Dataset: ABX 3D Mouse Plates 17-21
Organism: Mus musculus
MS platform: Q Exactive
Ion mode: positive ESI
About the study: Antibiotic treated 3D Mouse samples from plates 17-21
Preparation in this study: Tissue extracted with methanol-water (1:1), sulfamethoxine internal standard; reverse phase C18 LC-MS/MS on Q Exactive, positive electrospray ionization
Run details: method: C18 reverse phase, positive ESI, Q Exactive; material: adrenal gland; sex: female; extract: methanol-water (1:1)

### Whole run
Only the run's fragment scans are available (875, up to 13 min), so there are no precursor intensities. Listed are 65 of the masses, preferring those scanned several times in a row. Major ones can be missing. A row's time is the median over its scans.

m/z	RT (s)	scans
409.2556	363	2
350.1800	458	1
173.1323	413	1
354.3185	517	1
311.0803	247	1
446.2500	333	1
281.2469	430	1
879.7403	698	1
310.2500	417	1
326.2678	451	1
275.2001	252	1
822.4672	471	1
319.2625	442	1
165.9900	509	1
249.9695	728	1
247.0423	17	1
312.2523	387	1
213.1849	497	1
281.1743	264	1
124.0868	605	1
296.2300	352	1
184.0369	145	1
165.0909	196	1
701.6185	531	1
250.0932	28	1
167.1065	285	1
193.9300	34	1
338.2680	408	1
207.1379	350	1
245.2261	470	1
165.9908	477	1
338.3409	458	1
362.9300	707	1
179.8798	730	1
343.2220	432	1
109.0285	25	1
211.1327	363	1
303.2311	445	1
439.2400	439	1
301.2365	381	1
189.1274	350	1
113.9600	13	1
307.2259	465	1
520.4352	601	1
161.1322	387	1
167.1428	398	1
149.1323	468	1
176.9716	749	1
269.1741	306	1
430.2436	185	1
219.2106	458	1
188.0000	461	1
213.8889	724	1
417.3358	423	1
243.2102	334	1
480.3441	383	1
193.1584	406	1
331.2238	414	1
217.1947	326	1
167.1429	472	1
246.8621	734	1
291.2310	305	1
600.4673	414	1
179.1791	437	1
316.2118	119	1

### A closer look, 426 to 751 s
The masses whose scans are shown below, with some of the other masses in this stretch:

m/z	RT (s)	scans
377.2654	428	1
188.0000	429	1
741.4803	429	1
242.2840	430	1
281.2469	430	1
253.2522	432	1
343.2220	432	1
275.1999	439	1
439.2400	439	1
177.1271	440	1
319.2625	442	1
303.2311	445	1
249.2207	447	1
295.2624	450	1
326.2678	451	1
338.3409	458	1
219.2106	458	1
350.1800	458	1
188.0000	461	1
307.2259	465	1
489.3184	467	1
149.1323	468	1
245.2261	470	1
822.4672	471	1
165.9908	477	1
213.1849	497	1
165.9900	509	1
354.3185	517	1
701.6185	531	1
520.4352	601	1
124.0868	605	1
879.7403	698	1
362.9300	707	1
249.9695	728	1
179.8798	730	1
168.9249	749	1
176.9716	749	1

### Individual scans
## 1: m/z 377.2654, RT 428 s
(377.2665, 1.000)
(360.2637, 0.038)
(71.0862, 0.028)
Likely the lipid MG 18:2 (C21H38O4, [M+Na]+). This ion alone may not settle the call.
Fragment ions:
  m/z 71.0862 C5H11+
  m/z 377.2665 C21H38NaO4+ precursor

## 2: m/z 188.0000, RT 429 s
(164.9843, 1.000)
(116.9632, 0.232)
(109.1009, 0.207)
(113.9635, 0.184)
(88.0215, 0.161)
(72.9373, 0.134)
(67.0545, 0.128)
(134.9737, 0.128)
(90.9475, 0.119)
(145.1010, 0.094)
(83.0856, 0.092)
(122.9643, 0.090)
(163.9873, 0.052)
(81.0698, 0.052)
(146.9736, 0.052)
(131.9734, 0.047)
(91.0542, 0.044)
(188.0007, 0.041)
Likely inorganic or metal-containing ion.

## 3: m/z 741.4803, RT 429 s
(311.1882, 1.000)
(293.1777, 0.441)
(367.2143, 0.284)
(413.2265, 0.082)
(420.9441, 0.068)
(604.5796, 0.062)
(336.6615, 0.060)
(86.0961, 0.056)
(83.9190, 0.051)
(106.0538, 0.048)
Small ions: 86.0961 C5H12N+. Candidate ion formulas, none certain: C39H70N2O9P+ 0.12.

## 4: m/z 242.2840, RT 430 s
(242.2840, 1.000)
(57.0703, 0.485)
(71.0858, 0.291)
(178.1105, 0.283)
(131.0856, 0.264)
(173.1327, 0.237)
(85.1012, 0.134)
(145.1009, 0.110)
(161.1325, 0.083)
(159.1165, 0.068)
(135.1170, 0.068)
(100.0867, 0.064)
The ion is C16H36N+.

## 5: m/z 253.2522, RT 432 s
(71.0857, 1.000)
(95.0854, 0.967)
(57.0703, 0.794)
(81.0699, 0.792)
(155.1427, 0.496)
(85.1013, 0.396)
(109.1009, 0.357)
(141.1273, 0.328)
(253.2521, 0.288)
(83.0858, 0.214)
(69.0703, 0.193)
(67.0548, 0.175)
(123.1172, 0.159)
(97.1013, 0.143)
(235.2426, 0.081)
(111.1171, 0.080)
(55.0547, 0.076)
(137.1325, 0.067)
The ion is C17H33O+. Class: Fatty Acyls.
Fragment ions:
  m/z 55.0547 C4H7+
  m/z 57.0703 C4H9+
  m/z 67.0548 C5H7+
  m/z 69.0703 C5H9+
  m/z 71.0857 C5H11+
  m/z 81.0699 C6H9+
  m/z 83.0858 C6H11+
  m/z 85.1013 C6H13+
  m/z 95.0854 C7H11+
  m/z 97.1013 C7H13+
  m/z 109.1009 C8H13+
  m/z 111.1171 C8H15+
  m/z 123.1172 C9H15+
  m/z 137.1325 C10H17+
  m/z 141.1273 C9H17O+
  m/z 155.1427 C10H19O+ loss of C7H14
  m/z 235.2426 C17H31+ loss of H2O
  m/z 253.2521 C17H33O+ precursor

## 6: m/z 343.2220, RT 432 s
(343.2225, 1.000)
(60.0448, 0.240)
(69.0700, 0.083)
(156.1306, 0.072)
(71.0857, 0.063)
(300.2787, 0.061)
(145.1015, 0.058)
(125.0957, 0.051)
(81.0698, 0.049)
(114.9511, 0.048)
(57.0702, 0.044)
Ion formula probably C17H31N2O5+. Class: Carboxylic acids and derivatives.
Candidates for C17H30N2O5 [M+H]+, with the chance of each:
  CCCCCCCCCC(=O)NC(CO)C(=O)NCC(=O)C1CO1, p=0.11
  none of these, p=0.89
Fragment ions:
  m/z 57.0702 C4H9+
  m/z 60.0448 C2H6NO+
  m/z 69.0700 C5H9+
  m/z 71.0857 C5H11+
  m/z 81.0698 C6H9+
  m/z 125.0957 C8H13O+
  m/z 145.1015 C11H13+
  m/z 343.2225 C17H31N2O5+ precursor

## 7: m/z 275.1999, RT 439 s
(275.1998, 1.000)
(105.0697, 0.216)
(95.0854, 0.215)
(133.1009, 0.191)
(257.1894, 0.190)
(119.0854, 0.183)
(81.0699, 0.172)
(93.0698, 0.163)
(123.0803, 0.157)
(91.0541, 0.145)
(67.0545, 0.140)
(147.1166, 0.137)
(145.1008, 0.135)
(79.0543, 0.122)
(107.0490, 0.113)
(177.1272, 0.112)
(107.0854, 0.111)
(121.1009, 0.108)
The ion is C18H27O2+.
Fragment ions:
  m/z 67.0545 C5H7+
  m/z 79.0543 C6H7+
  m/z 81.0699 C6H9+
  m/z 91.0541 C7H7+
  m/z 93.0698 C7H9+
  m/z 95.0854 C7H11+
  m/z 105.0697 C8H9+
  m/z 107.0490 C7H7O+
  m/z 107.0854 C8H11+
  m/z 119.0854 C9H11+
  m/z 121.1009 C9H13+
  m/z 123.0803 C8H11O+
  m/z 133.1009 C10H13+
  m/z 145.1008 C11H13+
  m/z 147.1166 C11H15+
  m/z 177.1272 C12H17O+ loss of C6H10O
  m/z 257.1894 C18H25O+ loss of H2O
  m/z 275.1998 C18H27O2+ precursor

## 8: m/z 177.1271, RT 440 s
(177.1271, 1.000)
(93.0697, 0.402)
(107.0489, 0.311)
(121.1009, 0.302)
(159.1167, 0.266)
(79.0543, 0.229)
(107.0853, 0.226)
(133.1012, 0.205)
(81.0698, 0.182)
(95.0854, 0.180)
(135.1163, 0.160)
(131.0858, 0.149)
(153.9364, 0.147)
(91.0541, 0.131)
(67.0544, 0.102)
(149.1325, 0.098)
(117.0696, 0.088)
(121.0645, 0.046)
The ion is C12H17O+.
Fragment ions:
  m/z 67.0544 C5H7+
  m/z 79.0543 C6H7+ loss of C6H10O
  m/z 81.0698 C6H9+ loss of C6H8O
  m/z 91.0541 C7H7+ loss of C5H10O
  m/z 93.0697 C7H9+ loss of C5H8O
  m/z 95.0854 C7H11+ loss of C5H6O
  m/z 107.0489 C7H7O+ loss of C5H10
  m/z 107.0853 C8H11+ loss of C4H6O
  m/z 117.0696 C9H9+ loss of C3H8O
  m/z 121.0645 C8H9O+ loss of C4H8
  m/z 121.1009 C9H13+ loss of C3H4O
  m/z 131.0858 C10H11+ loss of C2H6O
  m/z 133.1012 C10H13+ loss of C2H4O
  m/z 135.1163 C10H15+ loss of C2H2O
  m/z 149.1325 C11H17+ loss of CO
  m/z 159.1167 C12H15+ loss of H2O
  m/z 177.1271 C12H17O+ precursor

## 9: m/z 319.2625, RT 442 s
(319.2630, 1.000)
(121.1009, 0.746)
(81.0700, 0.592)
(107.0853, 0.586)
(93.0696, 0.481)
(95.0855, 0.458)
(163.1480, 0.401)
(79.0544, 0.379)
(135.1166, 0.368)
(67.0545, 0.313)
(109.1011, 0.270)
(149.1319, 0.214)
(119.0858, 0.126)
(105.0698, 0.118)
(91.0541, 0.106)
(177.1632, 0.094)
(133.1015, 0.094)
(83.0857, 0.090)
The ion is C21H35O2+.
Fragment ions:
  m/z 67.0545 C5H7+
  m/z 79.0544 C6H7+
  m/z 81.0700 C6H9+
  m/z 83.0857 C6H11+
  m/z 91.0541 C7H7+
  m/z 93.0696 C7H9+
  m/z 95.0855 C7H11+
  m/z 105.0698 C8H9+
  m/z 107.0853 C8H11+
  m/z 109.1011 C8H13+
  m/z 119.0858 C9H11+
  m/z 121.1009 C9H13+
  m/z 133.1015 C10H13+
  m/z 135.1166 C10H15+
  m/z 149.1319 C11H17+
  m/z 163.1480 C12H19+
  m/z 177.1632 C13H21+
  m/z 319.2630 C21H35O2+ precursor

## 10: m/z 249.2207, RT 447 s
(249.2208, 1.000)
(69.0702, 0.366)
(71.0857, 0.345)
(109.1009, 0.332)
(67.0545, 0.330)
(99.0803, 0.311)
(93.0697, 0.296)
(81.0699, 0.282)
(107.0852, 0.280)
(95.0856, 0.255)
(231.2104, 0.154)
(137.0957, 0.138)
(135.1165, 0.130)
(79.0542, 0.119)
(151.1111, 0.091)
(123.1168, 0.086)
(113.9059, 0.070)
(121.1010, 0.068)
The ion is C17H29O+.
Fragment ions:
  m/z 67.0545 C5H7+
  m/z 69.0702 C5H9+
  m/z 71.0857 C5H11+
  m/z 79.0542 C6H7+
  m/z 81.0699 C6H9+
  m/z 93.0697 C7H9+
  m/z 95.0856 C7H11+
  m/z 99.0803 C6H11O+
  m/z 107.0852 C8H11+
  m/z 109.1009 C8H13+
  m/z 121.1010 C9H13+
  m/z 123.1168 C9H15+
  m/z 135.1165 C10H15+
  m/z 137.0957 C9H13O+
  m/z 151.1111 C10H15O+ loss of C7H14
  m/z 231.2104 C17H27+ loss of H2O
  m/z 249.2208 C17H29O+ precursor

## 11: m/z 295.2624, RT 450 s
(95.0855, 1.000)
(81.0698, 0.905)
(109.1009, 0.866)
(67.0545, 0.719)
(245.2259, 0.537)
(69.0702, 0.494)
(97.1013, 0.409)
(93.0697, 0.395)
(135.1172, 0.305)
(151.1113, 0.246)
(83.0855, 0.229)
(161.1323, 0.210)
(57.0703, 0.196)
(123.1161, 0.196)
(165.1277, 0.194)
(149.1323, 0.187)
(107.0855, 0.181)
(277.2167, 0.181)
The ion is C19H35O2+.
Fragment ions:
  m/z 57.0703 C4H9+
  m/z 67.0545 C5H7+
  m/z 69.0702 C5H9+
  m/z 81.0698 C6H9+
  m/z 83.0855 C6H11+
  m/z 93.0697 C7H9+
  m/z 95.0855 C7H11+
  m/z 97.1013 C7H13+
  m/z 107.0855 C8H11+
  m/z 109.1009 C8H13+
  m/z 123.1161 C9H15+
  m/z 135.1172 C10H15+
  m/z 149.1323 C11H17+
  m/z 151.1113 C10H15O+
  m/z 161.1323 C12H17+
  m/z 165.1277 C11H17O+
  m/z 245.2259 C18H29+

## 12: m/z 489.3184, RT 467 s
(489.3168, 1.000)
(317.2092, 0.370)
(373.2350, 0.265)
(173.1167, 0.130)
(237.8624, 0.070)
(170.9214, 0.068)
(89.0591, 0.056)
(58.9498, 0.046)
Small ions: 89.0591 C4H9O2+. Candidate ion formulas, none certain: C27H46NaO6+ 0.16.

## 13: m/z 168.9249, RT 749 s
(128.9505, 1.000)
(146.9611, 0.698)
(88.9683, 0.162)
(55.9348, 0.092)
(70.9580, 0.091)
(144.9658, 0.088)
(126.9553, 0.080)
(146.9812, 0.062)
Likely inorganic or metal-containing ion.

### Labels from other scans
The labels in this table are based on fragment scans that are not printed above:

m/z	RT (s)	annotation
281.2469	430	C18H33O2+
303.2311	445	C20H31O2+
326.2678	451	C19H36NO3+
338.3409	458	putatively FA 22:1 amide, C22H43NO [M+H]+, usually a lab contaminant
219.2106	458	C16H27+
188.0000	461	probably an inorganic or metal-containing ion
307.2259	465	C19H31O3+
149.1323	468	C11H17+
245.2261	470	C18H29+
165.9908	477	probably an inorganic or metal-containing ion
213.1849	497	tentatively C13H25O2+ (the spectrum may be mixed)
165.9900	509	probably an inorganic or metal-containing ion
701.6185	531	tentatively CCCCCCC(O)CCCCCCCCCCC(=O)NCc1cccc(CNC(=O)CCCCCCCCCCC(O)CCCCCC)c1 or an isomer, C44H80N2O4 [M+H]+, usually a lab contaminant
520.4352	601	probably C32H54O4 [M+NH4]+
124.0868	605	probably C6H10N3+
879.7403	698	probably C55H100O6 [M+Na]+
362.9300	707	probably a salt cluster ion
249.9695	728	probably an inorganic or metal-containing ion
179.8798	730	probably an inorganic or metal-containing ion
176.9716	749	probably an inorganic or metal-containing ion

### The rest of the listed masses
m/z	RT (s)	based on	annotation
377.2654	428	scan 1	likely MG 18:2, C21H38O4 [M+Na]+
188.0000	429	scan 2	probably an inorganic or metal-containing ion
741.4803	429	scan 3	not assigned
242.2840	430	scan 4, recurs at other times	probably C16H36N+ (perhaps background, or a peak's tail)
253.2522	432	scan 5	C17H33O+
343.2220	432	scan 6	tentatively C17H31N2O5+
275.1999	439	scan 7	C18H27O2+
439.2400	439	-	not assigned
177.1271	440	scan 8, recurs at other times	C12H17O+ (perhaps background, or a peak's tail)
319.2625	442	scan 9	C21H35O2+
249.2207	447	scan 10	C17H29O+
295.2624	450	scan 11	C19H35O2+
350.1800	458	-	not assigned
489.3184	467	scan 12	not assigned
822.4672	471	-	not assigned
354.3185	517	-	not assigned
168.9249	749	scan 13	probably an inorganic or metal-containing ion